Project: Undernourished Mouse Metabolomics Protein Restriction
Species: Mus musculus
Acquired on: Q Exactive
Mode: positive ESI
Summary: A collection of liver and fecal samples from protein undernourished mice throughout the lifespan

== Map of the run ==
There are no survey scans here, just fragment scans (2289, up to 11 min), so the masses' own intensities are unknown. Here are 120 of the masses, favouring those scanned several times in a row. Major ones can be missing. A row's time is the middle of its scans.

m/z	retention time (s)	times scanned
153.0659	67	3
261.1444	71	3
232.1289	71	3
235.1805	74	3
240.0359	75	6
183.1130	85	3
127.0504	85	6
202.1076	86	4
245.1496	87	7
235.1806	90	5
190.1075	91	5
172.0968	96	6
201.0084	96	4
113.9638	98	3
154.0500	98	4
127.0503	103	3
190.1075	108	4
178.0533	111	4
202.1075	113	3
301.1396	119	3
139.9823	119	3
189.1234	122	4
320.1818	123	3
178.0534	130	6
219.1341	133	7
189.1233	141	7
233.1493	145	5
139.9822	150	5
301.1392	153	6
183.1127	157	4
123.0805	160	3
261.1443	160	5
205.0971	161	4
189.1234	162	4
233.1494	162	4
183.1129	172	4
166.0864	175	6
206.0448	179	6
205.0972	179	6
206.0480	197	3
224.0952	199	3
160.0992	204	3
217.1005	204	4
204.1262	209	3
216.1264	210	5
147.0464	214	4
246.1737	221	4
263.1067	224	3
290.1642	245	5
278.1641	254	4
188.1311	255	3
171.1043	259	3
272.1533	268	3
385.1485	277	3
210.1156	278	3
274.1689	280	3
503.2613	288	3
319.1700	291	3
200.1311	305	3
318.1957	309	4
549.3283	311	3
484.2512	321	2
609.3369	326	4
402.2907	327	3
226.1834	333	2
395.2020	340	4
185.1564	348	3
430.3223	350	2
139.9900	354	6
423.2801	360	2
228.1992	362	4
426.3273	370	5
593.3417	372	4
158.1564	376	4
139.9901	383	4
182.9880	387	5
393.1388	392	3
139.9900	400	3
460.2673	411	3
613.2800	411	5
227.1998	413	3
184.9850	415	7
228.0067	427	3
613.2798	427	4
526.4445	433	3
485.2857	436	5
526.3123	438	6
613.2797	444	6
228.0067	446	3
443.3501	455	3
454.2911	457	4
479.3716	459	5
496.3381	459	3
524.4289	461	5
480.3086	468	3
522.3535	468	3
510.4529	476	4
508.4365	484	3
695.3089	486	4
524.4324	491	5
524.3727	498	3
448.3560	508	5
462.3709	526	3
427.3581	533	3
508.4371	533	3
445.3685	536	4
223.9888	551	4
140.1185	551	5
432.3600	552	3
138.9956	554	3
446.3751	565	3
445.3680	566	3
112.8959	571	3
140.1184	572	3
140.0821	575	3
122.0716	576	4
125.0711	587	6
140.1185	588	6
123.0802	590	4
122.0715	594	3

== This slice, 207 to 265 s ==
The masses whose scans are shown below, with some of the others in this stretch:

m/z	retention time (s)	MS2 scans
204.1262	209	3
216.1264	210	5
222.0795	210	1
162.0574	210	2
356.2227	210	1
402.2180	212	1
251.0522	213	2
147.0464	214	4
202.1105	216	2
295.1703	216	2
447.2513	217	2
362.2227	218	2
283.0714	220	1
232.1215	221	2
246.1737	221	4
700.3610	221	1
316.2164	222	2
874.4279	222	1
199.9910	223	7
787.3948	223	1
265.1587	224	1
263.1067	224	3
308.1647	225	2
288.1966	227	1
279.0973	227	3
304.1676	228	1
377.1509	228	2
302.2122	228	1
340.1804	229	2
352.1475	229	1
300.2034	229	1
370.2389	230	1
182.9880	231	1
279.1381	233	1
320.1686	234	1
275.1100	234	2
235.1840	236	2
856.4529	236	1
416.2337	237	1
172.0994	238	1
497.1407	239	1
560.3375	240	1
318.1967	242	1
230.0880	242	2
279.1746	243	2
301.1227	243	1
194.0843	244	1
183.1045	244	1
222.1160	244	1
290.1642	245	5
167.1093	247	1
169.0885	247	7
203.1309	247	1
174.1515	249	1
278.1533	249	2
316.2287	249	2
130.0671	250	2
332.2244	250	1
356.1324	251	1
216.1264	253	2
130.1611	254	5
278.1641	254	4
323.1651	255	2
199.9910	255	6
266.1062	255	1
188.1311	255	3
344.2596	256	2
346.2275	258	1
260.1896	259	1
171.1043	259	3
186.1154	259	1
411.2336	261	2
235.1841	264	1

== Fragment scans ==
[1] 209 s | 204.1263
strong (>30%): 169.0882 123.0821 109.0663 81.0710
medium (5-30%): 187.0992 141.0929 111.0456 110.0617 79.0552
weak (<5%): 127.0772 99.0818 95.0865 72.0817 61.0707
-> Losses from the precursor: NH3 to 187.0992, H2O + NH3 to 169.0882.

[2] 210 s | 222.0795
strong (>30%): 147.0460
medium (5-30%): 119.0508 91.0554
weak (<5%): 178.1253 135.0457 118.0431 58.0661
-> Ion formula C8H16NO4S+; adduct and structure open. This scan alone may not settle the call.

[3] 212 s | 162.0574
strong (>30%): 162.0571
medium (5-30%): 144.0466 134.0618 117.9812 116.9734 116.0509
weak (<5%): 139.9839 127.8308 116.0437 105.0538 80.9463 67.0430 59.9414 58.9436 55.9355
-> Losses from the precursor: H2O to 144.0466, CO to 134.0618, CH2O2 to 116.0509. Best ion formula, uncertain: C6H12NO2S+. This ion alone may not settle the call.

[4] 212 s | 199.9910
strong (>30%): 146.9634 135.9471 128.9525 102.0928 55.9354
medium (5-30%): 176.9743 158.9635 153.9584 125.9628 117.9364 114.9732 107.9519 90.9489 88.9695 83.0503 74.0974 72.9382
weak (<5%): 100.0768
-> Likely inorganic or metal-containing ion.

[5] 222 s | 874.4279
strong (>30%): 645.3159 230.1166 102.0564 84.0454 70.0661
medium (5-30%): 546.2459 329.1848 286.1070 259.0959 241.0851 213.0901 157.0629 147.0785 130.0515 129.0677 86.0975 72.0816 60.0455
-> Low-mass fragments fit 72.0816 C4H10N+.

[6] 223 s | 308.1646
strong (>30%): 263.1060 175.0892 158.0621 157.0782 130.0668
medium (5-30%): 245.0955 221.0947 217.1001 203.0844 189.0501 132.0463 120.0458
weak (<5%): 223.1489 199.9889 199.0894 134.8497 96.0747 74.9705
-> Losses from the precursor: C2H7N to 263.1060, C3H9NO2 to 217.1001. Best ion formula, uncertain: C20H22NO2+. This ion alone may not settle the call. Much of the strong signal is not assigned to this ion.

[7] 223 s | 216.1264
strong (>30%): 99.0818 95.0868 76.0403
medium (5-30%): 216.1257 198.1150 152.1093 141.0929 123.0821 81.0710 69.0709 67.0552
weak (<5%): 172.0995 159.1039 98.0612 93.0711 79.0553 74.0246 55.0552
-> Losses from the precursor: H2O to 198.1150, CH2O2 + H2O to 152.1093.

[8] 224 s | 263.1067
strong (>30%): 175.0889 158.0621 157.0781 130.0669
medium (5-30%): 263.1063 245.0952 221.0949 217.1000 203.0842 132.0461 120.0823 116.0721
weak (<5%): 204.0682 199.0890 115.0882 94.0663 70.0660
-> Losses from the precursor: H2O to 245.0952, C2H2O to 221.0949, CH2O2 to 217.1000.

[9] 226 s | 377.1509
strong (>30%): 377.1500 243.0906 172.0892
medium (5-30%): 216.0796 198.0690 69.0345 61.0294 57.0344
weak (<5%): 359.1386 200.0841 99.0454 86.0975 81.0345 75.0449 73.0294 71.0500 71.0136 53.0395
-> Best formula C19H21FN2O5 as [M+H]+; not identified further.

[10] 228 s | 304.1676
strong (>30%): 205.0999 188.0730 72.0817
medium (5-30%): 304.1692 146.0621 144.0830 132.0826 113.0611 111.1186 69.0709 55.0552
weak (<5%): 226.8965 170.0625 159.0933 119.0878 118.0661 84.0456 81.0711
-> Best ion formula, uncertain: C16H22N3O3+. This scan alone may not settle the call. Much of the strong signal is not assigned to this ion.

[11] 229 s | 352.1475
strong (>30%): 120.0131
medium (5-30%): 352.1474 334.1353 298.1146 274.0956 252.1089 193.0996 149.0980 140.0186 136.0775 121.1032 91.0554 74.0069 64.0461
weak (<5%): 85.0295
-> Losses from the precursor: H2O to 334.1353. Best ion formula, uncertain: C17H20F2N3O3+. This scan alone may not settle the call.

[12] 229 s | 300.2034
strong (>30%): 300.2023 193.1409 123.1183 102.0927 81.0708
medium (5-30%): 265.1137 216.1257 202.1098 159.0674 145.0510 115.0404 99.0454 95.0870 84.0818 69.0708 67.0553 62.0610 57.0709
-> Best ion formula, uncertain: C12H30NO7+. This spectrum alone may not be enough to confirm it.

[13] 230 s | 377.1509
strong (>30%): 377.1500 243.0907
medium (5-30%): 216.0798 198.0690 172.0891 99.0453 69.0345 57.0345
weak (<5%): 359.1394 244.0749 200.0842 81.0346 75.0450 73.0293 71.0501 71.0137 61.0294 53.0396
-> Ranked ion formulas (unconfirmed): C19H22FN2O5+ 0.61. Top candidate: [M+H]+ of C19H21FN2O5.

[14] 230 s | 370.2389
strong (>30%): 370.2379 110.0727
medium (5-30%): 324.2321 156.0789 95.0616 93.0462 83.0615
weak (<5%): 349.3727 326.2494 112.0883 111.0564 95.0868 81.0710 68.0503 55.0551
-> Losses from the precursor: CH2O2 to 324.2321. Ranked ion formulas (unconfirmed): C23H32NO3+ 0.75. Top candidate: [M+H]+ of C23H31NO3.

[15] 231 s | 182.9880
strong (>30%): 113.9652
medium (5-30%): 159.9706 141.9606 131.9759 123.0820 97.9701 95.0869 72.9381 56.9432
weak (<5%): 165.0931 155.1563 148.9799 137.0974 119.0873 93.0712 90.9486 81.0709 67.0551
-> Likely inorganic or metal-containing ion.

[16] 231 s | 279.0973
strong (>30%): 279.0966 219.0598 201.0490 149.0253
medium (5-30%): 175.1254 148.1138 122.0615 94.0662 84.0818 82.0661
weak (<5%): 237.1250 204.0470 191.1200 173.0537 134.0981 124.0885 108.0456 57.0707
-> Best ion formula, uncertain: C13H15N2O5+. This spectrum alone may not be enough to confirm it.

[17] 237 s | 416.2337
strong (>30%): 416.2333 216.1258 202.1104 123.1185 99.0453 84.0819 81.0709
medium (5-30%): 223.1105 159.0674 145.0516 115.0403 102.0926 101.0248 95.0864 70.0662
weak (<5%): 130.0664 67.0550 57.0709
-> Low-mass fragments fit 67.0550 C5H7+.

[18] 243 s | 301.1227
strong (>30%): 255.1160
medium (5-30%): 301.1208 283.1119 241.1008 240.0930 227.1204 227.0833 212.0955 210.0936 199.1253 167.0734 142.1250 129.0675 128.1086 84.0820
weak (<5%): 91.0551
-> Losses from the precursor: CH2O2 to 255.1160. Ranked ion formulas (unconfirmed): C13H21N2O4S+ 0.17.

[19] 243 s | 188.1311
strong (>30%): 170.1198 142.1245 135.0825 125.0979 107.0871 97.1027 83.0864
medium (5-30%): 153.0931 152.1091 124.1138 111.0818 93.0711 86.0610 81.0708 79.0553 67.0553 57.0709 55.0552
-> Losses from the precursor: H2O to 170.1198, H2O + NH3 to 153.0931, CH2O2 to 142.1245, CH2O2 + H2O to 124.1138.

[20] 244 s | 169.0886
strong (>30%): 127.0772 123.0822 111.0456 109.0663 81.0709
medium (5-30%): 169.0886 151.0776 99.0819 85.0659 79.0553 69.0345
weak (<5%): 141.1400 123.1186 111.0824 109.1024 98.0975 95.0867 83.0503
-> Losses from the precursor: C2H2O to 127.0772, CH2O2 to 123.0822, C2H4O2 to 109.0663.

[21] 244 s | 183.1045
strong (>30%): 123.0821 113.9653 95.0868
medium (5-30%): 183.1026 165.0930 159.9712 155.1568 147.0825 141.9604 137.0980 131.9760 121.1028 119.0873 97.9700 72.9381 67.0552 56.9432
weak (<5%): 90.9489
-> Losses from the precursor: CH2O2 to 137.0980, C2H4O2 to 123.0821.

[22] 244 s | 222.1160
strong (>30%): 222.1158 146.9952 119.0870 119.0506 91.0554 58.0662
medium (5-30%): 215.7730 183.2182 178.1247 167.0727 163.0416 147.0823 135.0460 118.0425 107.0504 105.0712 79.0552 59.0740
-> Losses from the precursor: C3H9N to 163.0416. Best ion formula, uncertain: C9H20NO3S+. This ion alone may not settle the call.

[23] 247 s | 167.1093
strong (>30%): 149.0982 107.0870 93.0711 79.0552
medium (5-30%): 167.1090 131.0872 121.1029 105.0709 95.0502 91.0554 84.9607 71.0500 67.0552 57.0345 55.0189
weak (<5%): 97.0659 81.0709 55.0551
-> Losses from the precursor: H2O to 149.0982, CH2O2 to 121.1029, C2H4O2 to 107.0870. Low-mass fragments fit 71.0500 C4H7O+.

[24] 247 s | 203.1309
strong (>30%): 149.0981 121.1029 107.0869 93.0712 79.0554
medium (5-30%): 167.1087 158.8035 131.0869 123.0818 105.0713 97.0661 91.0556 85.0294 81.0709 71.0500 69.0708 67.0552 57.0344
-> Losses from the precursor: 2 H2O to 167.1087, 3 H2O to 149.0981.

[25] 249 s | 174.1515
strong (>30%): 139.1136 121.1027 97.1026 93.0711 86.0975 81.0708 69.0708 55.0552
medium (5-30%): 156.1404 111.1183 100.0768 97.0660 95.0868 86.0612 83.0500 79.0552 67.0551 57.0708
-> Losses from the precursor: H2O to 156.1404, H2O + NH3 to 139.1136.

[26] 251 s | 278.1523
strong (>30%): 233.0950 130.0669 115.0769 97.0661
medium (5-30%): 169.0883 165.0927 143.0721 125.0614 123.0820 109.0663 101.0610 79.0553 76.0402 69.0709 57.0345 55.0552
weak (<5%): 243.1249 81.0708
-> Losses from the precursor: C2H7N to 233.0950. Low-mass fragments fit 76.0402 C2H6NO2+.

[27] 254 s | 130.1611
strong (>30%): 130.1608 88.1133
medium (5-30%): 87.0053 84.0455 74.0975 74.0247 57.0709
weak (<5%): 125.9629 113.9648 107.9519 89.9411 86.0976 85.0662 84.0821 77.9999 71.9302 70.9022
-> Losses from the precursor: C3H6 to 88.1133, C4H8 to 74.0975.

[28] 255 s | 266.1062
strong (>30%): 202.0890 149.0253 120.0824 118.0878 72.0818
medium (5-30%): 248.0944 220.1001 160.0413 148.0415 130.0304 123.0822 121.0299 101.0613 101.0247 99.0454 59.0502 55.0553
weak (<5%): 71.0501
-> Ion formula C11H16N5OS+; adduct and structure open. This scan alone may not settle the call. Much of the strong signal is not assigned to this ion.

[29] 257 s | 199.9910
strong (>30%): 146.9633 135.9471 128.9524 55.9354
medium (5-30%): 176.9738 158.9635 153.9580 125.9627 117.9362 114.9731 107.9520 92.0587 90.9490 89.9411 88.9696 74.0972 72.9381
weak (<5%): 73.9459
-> Likely inorganic or metal-containing ion.

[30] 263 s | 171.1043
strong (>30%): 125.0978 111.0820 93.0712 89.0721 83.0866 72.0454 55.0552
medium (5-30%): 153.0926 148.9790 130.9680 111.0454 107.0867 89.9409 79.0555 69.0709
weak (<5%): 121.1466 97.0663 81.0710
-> Losses from the precursor: H2O to 153.0926, CH2O2 to 125.0978, C2H4O2 to 111.0820.

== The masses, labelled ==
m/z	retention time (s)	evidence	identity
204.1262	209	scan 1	unknown
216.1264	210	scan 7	unknown
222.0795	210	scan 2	probably C8H16NO4S+
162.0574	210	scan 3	tentatively C6H12NO2S+
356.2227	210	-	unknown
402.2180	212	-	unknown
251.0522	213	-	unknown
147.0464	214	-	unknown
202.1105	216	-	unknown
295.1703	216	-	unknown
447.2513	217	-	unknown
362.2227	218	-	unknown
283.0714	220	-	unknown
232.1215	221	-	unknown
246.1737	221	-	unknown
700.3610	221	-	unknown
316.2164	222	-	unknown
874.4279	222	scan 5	unknown
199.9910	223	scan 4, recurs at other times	probably an inorganic or metal-containing ion (perhaps background, or a peak's tail)
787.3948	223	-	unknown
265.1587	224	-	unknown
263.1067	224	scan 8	unknown
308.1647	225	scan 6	tentatively C20H22NO2+ (the spectrum may be mixed)
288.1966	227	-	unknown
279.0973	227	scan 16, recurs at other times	tentatively C13H15N2O5+ (perhaps background, or a peak's tail)
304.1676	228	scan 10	tentatively C16H22N3O3+ (the spectrum may be mixed)
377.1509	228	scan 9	probably C19H21FN2O5 [M+H]+
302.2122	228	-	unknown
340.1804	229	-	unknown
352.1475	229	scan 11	tentatively C17H20F2N3O3+
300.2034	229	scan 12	tentatively C12H30NO7+
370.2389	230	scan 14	unknown
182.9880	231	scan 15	probably an inorganic or metal-containing ion
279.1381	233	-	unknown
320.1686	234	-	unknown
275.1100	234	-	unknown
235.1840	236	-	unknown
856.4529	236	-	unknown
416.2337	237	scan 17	unknown
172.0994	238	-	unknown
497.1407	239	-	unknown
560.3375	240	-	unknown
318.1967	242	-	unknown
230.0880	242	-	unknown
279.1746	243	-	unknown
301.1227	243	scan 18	unknown
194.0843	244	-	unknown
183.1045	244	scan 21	unknown
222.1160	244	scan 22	tentatively C9H20NO3S+
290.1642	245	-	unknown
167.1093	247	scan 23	unknown
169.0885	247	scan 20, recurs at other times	unknown (perhaps background, or a peak's tail)
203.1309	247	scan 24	unknown
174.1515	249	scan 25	unknown
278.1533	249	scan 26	unknown
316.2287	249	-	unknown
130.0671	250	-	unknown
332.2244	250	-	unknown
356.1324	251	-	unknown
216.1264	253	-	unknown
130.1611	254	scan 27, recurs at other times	unknown (perhaps background, or a peak's tail)
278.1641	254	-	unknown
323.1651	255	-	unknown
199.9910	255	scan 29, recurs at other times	probably an inorganic or metal-containing ion (perhaps background, or a peak's tail)
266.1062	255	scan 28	probably C11H16N5OS+ (the spectrum may be mixed)
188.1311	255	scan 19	unknown
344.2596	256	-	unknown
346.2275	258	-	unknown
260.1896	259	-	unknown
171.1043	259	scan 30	unknown
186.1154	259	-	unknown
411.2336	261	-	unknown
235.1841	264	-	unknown